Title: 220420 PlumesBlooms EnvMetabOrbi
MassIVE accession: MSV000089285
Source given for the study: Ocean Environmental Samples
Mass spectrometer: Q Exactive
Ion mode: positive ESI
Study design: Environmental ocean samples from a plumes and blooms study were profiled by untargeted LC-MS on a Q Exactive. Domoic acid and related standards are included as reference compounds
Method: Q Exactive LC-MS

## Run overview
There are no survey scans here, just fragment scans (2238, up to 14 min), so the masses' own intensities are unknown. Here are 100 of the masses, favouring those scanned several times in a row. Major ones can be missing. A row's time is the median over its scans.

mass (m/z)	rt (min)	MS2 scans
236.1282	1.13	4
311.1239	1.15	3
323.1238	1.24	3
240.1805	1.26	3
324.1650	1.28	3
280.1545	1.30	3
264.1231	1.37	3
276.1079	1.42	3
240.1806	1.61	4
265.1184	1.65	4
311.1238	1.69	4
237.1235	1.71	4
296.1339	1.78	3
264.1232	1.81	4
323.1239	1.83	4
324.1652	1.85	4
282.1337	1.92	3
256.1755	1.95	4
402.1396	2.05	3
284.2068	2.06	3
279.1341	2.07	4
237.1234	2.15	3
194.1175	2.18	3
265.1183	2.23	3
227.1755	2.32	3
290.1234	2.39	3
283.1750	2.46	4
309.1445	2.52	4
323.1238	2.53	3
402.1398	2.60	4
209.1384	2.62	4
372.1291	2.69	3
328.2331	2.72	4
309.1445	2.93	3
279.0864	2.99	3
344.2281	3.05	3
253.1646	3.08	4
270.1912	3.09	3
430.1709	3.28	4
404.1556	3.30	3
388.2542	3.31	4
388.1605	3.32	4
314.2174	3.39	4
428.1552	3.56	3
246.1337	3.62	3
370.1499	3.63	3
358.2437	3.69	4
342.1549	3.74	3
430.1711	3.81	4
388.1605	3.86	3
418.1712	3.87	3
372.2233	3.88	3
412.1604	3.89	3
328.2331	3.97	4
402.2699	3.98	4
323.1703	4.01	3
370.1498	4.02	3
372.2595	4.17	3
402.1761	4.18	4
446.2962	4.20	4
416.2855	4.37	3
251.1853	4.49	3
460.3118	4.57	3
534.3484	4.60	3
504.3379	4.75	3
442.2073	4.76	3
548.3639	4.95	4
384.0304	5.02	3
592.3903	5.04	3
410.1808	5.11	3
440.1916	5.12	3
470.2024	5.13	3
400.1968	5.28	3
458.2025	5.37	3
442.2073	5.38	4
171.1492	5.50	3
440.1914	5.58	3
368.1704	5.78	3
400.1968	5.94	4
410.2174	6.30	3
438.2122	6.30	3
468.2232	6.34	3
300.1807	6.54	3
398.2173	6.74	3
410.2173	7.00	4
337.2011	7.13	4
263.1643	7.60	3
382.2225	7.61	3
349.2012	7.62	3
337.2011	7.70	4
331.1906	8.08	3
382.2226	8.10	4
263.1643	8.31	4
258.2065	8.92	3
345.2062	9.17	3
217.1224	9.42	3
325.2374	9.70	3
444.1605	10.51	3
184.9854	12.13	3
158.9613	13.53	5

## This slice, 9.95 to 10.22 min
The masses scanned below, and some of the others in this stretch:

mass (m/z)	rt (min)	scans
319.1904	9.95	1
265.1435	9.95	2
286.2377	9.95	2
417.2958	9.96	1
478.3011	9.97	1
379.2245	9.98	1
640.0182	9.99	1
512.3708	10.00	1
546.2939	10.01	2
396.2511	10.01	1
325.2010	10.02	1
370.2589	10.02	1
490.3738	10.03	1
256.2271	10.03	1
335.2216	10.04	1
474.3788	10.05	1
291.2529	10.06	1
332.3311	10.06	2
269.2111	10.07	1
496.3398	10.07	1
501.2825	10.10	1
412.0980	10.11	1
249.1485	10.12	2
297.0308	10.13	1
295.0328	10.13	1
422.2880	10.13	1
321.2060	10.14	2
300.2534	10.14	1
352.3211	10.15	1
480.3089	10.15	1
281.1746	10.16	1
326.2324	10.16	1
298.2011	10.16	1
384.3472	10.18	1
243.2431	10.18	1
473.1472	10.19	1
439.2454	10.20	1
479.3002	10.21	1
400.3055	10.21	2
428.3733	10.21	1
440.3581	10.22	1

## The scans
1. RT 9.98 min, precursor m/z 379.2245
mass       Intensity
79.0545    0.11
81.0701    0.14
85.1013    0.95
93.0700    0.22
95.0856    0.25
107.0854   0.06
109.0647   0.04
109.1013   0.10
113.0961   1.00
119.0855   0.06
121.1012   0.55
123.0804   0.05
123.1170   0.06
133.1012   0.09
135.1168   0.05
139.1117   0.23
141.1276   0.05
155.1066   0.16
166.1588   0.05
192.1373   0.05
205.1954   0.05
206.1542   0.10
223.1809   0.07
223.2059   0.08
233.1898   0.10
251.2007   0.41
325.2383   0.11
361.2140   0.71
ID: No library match. Ranked ion formulas (unconfirmed): C18H36O6P+, score 0.73; C23H32NaO3+, score 0.13. If right, neutral C18H35O6P, [M+H]+. Assuming C18H36O6P+: assigned product ions: 361.2140 C18H34O5P+, 251.2007 C16H27O2+, 233.1898 C16H25O+, 223.2059 C15H27O+, 205.1954 C15H25+, 155.1066 C9H15O2+, 141.1276 C9H17O+, 139.1117 C9H15O+, 135.1168 C10H15+, 133.1012 C10H13+, 123.1170 C9H15+, 123.0804 C8H11O+, 121.1012 C9H13+, 119.0855 C9H11+, 113.0961 C7H13O+, 109.1013 C8H13+, 109.0647 C7H9O+, 107.0854 C8H11+, 95.0856 C7H11+, 93.0700 C7H9+, 85.1013 C6H13+, 81.0701 C6H9+, 79.0545 C6H7+. Precursor loses H2O to 361.2140.

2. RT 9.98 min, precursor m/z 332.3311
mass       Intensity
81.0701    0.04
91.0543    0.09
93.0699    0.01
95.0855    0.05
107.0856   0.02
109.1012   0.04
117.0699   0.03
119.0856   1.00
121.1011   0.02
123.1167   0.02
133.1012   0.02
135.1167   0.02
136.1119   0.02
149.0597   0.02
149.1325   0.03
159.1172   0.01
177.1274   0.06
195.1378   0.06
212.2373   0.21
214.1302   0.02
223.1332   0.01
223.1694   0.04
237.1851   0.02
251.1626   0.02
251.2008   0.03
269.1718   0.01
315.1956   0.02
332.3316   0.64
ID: Tentatively dodecyl-[(4-ethylphenyl)methyl]-dimethylazanium, CCCCCCCCCCCC[N+](C)(C)Cc1ccc(CC)cc1 or a related isomer (C23H42N, [M]+).
Peak formulas, by exact mass: 91.0543 = C7H7+ | 95.0855 = C7H11+ | 119.0856 = C9H11+ | 212.2373 = C14H30N+ | 332.3316 = C23H42N+ precursor

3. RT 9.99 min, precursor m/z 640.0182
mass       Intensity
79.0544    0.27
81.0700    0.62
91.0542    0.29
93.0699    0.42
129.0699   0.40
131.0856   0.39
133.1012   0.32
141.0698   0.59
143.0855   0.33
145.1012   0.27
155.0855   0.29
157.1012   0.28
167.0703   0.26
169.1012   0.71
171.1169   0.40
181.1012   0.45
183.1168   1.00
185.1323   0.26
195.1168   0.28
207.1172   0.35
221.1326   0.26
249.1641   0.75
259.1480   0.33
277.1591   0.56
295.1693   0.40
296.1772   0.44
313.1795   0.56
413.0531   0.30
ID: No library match. No formula scored well. Small ions: 171.1169 C13H15+, 169.1012 C13H13+, 157.1012 C12H13+, 155.0855 C12H11+, 145.1012 C11H13+, 143.0855 C11H11+, 141.0698 C11H9+, 133.1012 C10H13+, 131.0856 C10H11+, 129.0699 C10H9+, 93.0699 C7H9+, 91.0542 C7H7+, 81.0700 C6H9+, 79.0544 C6H7+. Possible markers: 91.0542 (benzyl or tropylium).

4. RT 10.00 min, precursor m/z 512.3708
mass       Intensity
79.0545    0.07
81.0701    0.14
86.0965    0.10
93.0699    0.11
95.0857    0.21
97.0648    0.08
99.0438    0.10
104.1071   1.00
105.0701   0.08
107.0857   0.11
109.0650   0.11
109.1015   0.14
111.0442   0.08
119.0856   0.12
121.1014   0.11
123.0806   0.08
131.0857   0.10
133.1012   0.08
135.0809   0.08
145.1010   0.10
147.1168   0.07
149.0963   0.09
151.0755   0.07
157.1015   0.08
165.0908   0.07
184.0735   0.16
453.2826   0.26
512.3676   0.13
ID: C25H55NO7P+; most likely C25H54NO7P as [M+H]+. No structure assigned. A better scan would help confirm this.
Structure candidates for C25H54NO7P [M+H]+, most likely first: 1-O-(2-methoxyhexadecyl)-glycerol-3-phosphocholine, CCCCCCCCCCCCCCC(COCC(O)COP(=O)([O-])OCC[N+](C)(C)C)OC (0.19) | none of these (0.81)
Peak formulas, by exact mass: 79.0545 = C6H7+ | 81.0701 = C6H9+ | 86.0965 = C5H12N+ | 93.0699 = C7H9+ | 95.0857 = C7H11+ | 97.0648 = C6H9O+ | 99.0438 = C5H7O2+ | 104.1071 = C5H14NO+ | 105.0701 = C8H9+ | 107.0857 = C8H11+ | 109.0650 = C7H9O+ | 109.1015 = C8H13+ | 111.0442 = C6H7O2+ | 119.0856 = C9H11+ | 121.1014 = C9H13+ | 123.0806 = C8H11O+ | 131.0857 = C10H11+ | 133.1012 = C10H13+ | 135.0809 = C9H11O+ | 145.1010 = C11H13+ | 147.1168 = C11H15+ | 149.0963 = C10H13O+ | 151.0755 = C9H11O2+ | 157.1015 = C12H13+ | 165.0908 = C10H13O2+ | 184.0735 = C5H15NO4P+ | 512.3676 = C25H55NO7P+ precursor

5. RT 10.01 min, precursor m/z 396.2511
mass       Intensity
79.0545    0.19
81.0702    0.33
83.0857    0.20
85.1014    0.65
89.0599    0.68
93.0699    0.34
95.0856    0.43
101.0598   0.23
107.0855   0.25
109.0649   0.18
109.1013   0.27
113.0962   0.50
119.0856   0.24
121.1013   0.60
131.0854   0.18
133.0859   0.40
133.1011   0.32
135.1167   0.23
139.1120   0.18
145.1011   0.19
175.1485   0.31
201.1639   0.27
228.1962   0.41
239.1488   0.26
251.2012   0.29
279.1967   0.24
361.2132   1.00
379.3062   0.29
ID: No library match. Ranked ion formulas (unconfirmed): C18H39NO6P+, score 0.68. If right, neutral C18H38NO6P, [M+H]+. Assuming C18H39NO6P+: fragments: 361.2132 C18H34O5P+, 251.2012 C16H27O2+, 228.1962 C13H26NO2+, 201.1639 C15H21+, 175.1485 C13H19+, 145.1011 C11H13+, 139.1120 C9H15O+, 135.1167 C10H15+, 133.1011 C10H13+, 133.0859 C6H13O3+, 131.0854 C10H11+, 121.1013 C9H13+, 119.0856 C9H11+, 113.0962 C7H13O+, 109.1013 C8H13+, 109.0649 C7H9O+, 107.0855 C8H11+, 101.0598 C5H9O2+, 95.0856 C7H11+, 93.0699 C7H9+, 89.0599 C4H9O2+, 85.1014 C6H13+, 83.0857 C6H11+, 81.0702 C6H9+, 79.0545 C6H7+. Precursor loses H2O + NH3 to 361.2132.

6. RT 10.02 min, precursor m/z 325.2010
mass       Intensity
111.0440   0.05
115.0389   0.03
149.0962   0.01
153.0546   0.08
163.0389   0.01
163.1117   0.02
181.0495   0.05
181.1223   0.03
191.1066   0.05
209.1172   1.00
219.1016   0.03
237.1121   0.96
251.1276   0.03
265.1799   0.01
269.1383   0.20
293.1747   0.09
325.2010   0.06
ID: Tentative composition C18H29O5+.
Peak formulas, by exact mass: 111.0440 = C6H7O2+ | 153.0546 = C8H9O3+ | 181.0495 = C9H9O4+ | 191.1066 = C12H15O2+ | 209.1172 = C12H17O3+ | 237.1121 = C13H17O4+ | 269.1383 = C14H21O5+ | 293.1747 = C17H25O4+ | 325.2010 = C18H29O5+ precursor

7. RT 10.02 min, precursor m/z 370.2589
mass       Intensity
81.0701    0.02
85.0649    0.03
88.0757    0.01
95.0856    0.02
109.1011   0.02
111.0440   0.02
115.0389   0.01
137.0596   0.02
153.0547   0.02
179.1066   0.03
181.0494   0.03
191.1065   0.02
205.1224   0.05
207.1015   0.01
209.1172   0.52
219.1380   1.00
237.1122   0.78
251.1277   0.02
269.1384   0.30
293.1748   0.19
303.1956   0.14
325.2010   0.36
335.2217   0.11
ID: C20H36NO5+; most likely C20H32O5 as [M+NH4]+. No structure assigned. Much of the strong signal is not assigned to this ion.

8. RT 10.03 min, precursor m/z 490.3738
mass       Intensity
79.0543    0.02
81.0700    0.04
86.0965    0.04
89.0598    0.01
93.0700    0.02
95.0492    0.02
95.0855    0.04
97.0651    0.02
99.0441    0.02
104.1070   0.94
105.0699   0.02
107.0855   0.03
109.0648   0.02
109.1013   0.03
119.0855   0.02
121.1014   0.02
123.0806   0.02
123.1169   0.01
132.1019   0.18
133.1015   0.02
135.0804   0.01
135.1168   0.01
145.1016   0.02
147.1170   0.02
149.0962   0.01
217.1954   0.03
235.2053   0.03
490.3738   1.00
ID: [M+H]+ of C26H51NO7; probably LDGCC 16:0, CCCCCCCCCCCCCCCC(=O)OCC(O)COC(OCC[N+](C)(C)C)C(=O)[O-] or a near isomer.
Peak formulas, by exact mass: 86.0965 = C5H12N+ | 95.0855 = C7H11+ | 104.1070 = C5H14NO+ | 132.1019 = C6H14NO2+ | 490.3738 = C26H52NO7+ precursor

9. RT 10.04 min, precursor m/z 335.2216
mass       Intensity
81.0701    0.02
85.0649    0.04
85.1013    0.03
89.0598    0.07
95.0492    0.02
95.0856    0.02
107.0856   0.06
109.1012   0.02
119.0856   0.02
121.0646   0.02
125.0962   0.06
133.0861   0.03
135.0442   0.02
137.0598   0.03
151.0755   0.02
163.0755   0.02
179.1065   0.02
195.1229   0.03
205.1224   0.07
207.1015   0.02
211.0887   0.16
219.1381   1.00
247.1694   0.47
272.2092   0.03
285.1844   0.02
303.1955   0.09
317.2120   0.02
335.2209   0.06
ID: Ion formula C20H31O4+; adduct and structure open.
Peak formulas, by exact mass: 107.0856 = C8H11+ | 125.0962 = C8H13O+ | 205.1224 = C13H17O2+ | 219.1381 = C14H19O2+ | 247.1694 = C16H23O2+ | 303.1955 = C19H27O3+ | 335.2209 = C20H31O4+ precursor

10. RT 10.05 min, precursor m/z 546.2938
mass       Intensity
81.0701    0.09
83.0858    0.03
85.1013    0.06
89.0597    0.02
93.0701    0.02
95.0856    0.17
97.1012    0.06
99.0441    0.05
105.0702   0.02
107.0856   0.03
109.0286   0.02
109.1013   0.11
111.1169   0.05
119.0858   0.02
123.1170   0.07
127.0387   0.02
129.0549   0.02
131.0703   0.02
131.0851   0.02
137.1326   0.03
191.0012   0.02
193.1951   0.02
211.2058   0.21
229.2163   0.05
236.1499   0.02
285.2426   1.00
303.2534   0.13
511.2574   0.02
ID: Tentatively the lipid SQMG 14:0 (C23H44O11S, [M+NH4]+).
Peak formulas, by exact mass: 81.0701 = C6H9+ | 85.1013 = C6H13+ | 95.0856 = C7H11+ | 97.1012 = C7H13+ | 99.0441 = C5H7O2+ | 109.1013 = C8H13+ | 111.1169 = C8H15+ | 123.1170 = C9H15+ | 211.2058 = C14H27O+ | 229.2163 = C14H29O2+ | 285.2426 = C17H33O3+ | 303.2534 = C17H35O4+

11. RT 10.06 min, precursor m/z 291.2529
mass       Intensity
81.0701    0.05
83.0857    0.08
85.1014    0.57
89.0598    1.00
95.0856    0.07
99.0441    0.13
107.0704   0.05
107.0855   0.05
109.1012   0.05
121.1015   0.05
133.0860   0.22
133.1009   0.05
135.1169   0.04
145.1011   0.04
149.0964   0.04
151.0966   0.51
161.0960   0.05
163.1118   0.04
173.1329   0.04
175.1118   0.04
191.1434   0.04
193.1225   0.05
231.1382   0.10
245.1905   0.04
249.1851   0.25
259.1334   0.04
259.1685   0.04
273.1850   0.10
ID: C16H35O4+; most likely C16H34O4 as [M+H]+. No structure assigned.
Peak formulas, by exact mass: 81.0701 = C6H9+ | 83.0857 = C6H11+ | 85.1014 = C6H13+ | 95.0856 = C7H11+ | 99.0441 = C5H7O2+ | 107.0704 = C4H11O3+ | 107.0855 = C8H11+ | 109.1012 = C8H13+ | 121.1015 = C9H13+ | 133.1009 = C10H13+ | 151.0966 = C6H15O4+

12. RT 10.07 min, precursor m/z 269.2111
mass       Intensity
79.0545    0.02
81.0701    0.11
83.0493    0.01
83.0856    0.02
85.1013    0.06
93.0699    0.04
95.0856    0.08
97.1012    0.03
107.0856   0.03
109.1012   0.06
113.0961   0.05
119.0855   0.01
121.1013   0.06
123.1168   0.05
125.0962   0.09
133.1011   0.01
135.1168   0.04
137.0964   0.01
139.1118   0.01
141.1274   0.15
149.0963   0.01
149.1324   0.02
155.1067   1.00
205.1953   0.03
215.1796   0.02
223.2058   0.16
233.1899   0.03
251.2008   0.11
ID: Ion formula C16H29O3+; adduct and structure open.
Peak formulas, by exact mass: 81.0701 = C6H9+ | 85.1013 = C6H13+ | 95.0856 = C7H11+ | 109.1012 = C8H13+ | 113.0961 = C7H13O+ | 121.1013 = C9H13+ | 123.1168 = C9H15+ | 125.0962 = C8H13O+ | 141.1274 = C9H17O+ | 155.1067 = C9H15O2+ | 223.2058 = C15H27O+ | 251.2008 = C16H27O2+

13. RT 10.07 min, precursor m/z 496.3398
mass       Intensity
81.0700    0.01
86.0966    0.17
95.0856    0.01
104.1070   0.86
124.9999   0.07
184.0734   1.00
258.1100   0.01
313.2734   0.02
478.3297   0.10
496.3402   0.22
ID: Lipid: LPC 16:0 (C24H50NO7P, [M+H]+).
Peak formulas, by exact mass: 86.0966 = C5H12N+ | 104.1070 = C5H14NO+ | 124.9999 = C2H6O4P+ | 184.0734 = C5H15NO4P+ | 478.3297 = C24H49NO6P+ | 496.3402 = C24H51NO7P+ precursor

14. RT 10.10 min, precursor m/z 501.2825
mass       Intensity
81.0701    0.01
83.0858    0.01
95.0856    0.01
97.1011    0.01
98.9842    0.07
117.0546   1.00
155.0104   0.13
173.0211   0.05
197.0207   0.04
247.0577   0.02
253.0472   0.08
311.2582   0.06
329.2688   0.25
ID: Tentatively the lipid LPG 16:0;O (C22H45O10P, [M+H]+).
Peak formulas, by exact mass: 98.9842 = H4O4P+ | 117.0546 = C5H9O3+ | 155.0104 = C3H8O5P+ | 173.0211 = C3H10O6P+ | 197.0207 = C5H10O6P+ | 253.0472 = C8H14O7P+ | 311.2582 = C19H35O3+ | 329.2688 = C19H37O4+

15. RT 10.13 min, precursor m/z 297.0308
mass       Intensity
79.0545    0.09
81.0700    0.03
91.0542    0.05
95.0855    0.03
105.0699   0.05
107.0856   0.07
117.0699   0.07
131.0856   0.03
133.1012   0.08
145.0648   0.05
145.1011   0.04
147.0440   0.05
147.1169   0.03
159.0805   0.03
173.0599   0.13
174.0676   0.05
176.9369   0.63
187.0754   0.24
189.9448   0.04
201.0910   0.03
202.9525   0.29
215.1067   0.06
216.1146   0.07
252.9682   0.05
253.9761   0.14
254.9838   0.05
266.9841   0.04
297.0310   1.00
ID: Reads as calcium adduct ion (CaC11H14N2O3Cl+).

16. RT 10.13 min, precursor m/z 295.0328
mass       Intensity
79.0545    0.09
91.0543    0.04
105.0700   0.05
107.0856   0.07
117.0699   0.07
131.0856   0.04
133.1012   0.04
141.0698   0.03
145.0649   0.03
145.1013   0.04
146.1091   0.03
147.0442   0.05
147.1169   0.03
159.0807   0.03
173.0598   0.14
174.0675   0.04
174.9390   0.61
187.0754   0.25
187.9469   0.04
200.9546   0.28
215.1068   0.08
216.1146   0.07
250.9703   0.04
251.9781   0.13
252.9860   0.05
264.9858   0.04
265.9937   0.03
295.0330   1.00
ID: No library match. Ranked ion formulas (unconfirmed): C14H16BrO2+, score 0.84. Assuming C14H16BrO2+: peaks explained: 264.9858 C12H10BrO2+, 252.9860 C11H10BrO2+, 250.9703 C11H8BrO2+, 215.1068 C14H15O2+, 200.9546 C7H6BrO2+, 187.0754 C12H11O2+, 174.9390 C5H4BrO2+, 173.0598 C11H9O2+, 159.0807 C11H11O+, 147.1169 C11H15+, 147.0442 C9H7O2+, 145.1013 C11H13+, 145.0649 C10H9O+, 141.0698 C11H9+, 133.1012 C10H13+, 131.0856 C10H11+, 117.0699 C9H9+, 107.0856 C8H11+, 105.0700 C8H9+, 91.0543 C7H7+, 79.0545 C6H7+.

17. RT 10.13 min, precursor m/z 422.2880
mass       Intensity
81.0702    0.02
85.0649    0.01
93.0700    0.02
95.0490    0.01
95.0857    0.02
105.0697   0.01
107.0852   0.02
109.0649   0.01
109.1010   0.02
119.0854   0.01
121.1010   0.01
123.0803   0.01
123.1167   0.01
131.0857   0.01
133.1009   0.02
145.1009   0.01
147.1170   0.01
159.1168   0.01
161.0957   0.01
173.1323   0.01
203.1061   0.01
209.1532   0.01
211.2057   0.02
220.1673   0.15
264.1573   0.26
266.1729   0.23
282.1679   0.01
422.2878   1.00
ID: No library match. No formula scored well. Small ions: 159.1168 C12H15+, 145.1009 C11H13+, 133.1009 C10H13+, 121.1010 C9H13+, 119.0854 C9H11+, 109.1010 C8H13+, 107.0852 C8H11+, 105.0697 C8H9+, 95.0857 C7H11+, 93.0700 C7H9+, 81.0702 C6H9+.

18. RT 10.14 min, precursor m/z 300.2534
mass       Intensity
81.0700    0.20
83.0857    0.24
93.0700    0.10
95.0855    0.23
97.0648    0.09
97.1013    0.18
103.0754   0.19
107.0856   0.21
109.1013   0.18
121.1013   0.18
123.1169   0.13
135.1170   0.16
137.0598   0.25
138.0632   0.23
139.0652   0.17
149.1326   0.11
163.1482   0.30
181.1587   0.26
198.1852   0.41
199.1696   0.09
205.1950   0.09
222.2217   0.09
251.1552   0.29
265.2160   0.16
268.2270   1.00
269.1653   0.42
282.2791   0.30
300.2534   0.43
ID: Ion formula C17H34NO3+; adduct and structure open.
Peak formulas, by exact mass: 81.0700 = C6H9+ | 83.0857 = C6H11+ | 93.0700 = C7H9+ | 95.0855 = C7H11+ | 97.0648 = C6H9O+ | 97.1013 = C7H13+ | 103.0754 = C5H11O2+ | 107.0856 = C8H11+ | 109.1013 = C8H13+ | 121.1013 = C9H13+ | 123.1169 = C9H15+ | 135.1170 = C10H15+ | 137.0598 = C8H9O2+ | 149.1326 = C11H17+ | 163.1482 = C12H19+ | 181.1587 = C12H21O+ | 198.1852 = C12H24NO+ | 199.1696 = C12H23O2+ | 205.1950 = C15H25+ | 222.2217 = C15H28N+ | 265.2160 = C17H29O2+ | 268.2270 = C16H30NO2+ | 300.2534 = C17H34NO3+ precursor

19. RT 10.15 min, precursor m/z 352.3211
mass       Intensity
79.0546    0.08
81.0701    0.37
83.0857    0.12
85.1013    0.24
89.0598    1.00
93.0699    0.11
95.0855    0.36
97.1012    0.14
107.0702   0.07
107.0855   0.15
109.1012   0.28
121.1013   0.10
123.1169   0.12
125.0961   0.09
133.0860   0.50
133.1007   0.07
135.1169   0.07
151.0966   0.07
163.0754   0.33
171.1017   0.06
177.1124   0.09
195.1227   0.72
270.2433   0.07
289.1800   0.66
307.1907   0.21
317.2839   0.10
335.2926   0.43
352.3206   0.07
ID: C22H42NO2+; most likely C22H38O2 as [M+NH4]+. No structure assigned.
Peak formulas, by exact mass: 79.0546 = C6H7+ | 81.0701 = C6H9+ | 83.0857 = C6H11+ | 85.1013 = C6H13+ | 93.0699 = C7H9+ | 95.0855 = C7H11+ | 97.1012 = C7H13+ | 107.0855 = C8H11+ | 109.1012 = C8H13+ | 121.1013 = C9H13+ | 123.1169 = C9H15+ | 125.0961 = C8H13O+ | 133.1007 = C10H13+ | 135.1169 = C10H15+ | 270.2433 = C16H32NO2+ | 317.2839 = C22H37O+ | 352.3206 = C22H42NO2+ precursor

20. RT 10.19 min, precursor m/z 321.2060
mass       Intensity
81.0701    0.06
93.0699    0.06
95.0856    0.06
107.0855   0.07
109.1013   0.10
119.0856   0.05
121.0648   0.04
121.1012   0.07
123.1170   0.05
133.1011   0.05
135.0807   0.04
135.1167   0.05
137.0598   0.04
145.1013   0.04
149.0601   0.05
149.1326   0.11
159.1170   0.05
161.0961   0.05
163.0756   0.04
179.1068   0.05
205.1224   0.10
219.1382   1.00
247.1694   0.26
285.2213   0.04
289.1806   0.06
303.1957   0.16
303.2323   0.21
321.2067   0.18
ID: Ion formula C19H29O4+; adduct and structure open. A better scan would help confirm this.
Peak formulas, by exact mass: 81.0701 = C6H9+ | 93.0699 = C7H9+ | 95.0856 = C7H11+ | 107.0855 = C8H11+ | 109.1013 = C8H13+ | 119.0856 = C9H11+ | 121.1012 = C9H13+ | 123.1170 = C9H15+ | 133.1011 = C10H13+ | 135.1167 = C10H15+ | 137.0598 = C8H9O2+ | 149.0601 = C9H9O2+ | 149.1326 = C11H17+ | 159.1170 = C12H15+ | 161.0961 = C11H13O+ | 179.1068 = C11H15O2+ | 205.1224 = C13H17O2+ | 219.1382 = C14H19O2+ | 247.1694 = C16H23O2+ | 289.1806 = C18H25O3+ | 303.1957 = C19H27O3+ | 321.2067 = C19H29O4+ precursor

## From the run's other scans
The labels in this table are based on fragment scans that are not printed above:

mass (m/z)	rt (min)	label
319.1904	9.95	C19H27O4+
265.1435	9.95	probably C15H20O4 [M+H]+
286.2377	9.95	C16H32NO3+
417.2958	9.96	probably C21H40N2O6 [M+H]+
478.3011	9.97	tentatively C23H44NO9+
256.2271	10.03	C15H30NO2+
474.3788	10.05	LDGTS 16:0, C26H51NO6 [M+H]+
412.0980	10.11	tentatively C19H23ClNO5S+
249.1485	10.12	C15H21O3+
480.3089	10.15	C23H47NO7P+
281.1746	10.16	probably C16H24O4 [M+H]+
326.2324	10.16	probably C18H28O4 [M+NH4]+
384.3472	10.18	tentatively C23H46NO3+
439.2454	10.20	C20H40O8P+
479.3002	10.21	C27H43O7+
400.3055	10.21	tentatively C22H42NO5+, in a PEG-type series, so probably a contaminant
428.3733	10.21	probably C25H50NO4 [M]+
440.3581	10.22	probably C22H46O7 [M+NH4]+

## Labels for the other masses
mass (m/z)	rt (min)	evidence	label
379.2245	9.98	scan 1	unknown
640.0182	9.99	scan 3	unknown
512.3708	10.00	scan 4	probably C25H54NO7P [M+H]+
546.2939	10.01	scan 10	tentatively SQMG 14:0, C23H44O11S [M+NH4]+
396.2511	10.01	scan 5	unknown
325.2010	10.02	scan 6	tentatively C18H29O5+
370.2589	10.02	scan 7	probably C20H32O5 [M+NH4]+ (the spectrum may be mixed)
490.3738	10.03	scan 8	likely LDGCC 16:0 or an isomer, C26H51NO7 [M+H]+
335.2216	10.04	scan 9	C20H31O4+
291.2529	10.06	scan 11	probably C16H34O4 [M+H]+
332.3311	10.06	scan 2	tentatively dodecyl-[(4-ethylphenyl)methyl]-dimethylazanium or an isomer, C23H42N [M]+, usually a lab contaminant
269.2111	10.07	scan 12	C16H29O3+
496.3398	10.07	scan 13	LPC 16:0, C24H50NO7P [M+H]+
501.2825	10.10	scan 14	tentatively LPG 16:0;O, C22H45O10P [M+H]+
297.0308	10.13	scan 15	probably a calcium adduct ion
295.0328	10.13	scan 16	unknown
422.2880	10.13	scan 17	unknown
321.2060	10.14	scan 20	probably C19H29O4+
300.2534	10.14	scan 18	C17H34NO3+
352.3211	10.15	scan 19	probably C22H38O2 [M+NH4]+
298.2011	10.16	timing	probably [M+NH4]+ of the molecule that gives 281.1746 (C16H24O4)
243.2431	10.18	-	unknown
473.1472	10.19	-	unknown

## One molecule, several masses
- At 10.16 min, 2 masses probably come from one molecule, C16H24O4: 281.1746 [M+H]+ and 298.2011 [M+NH4]+.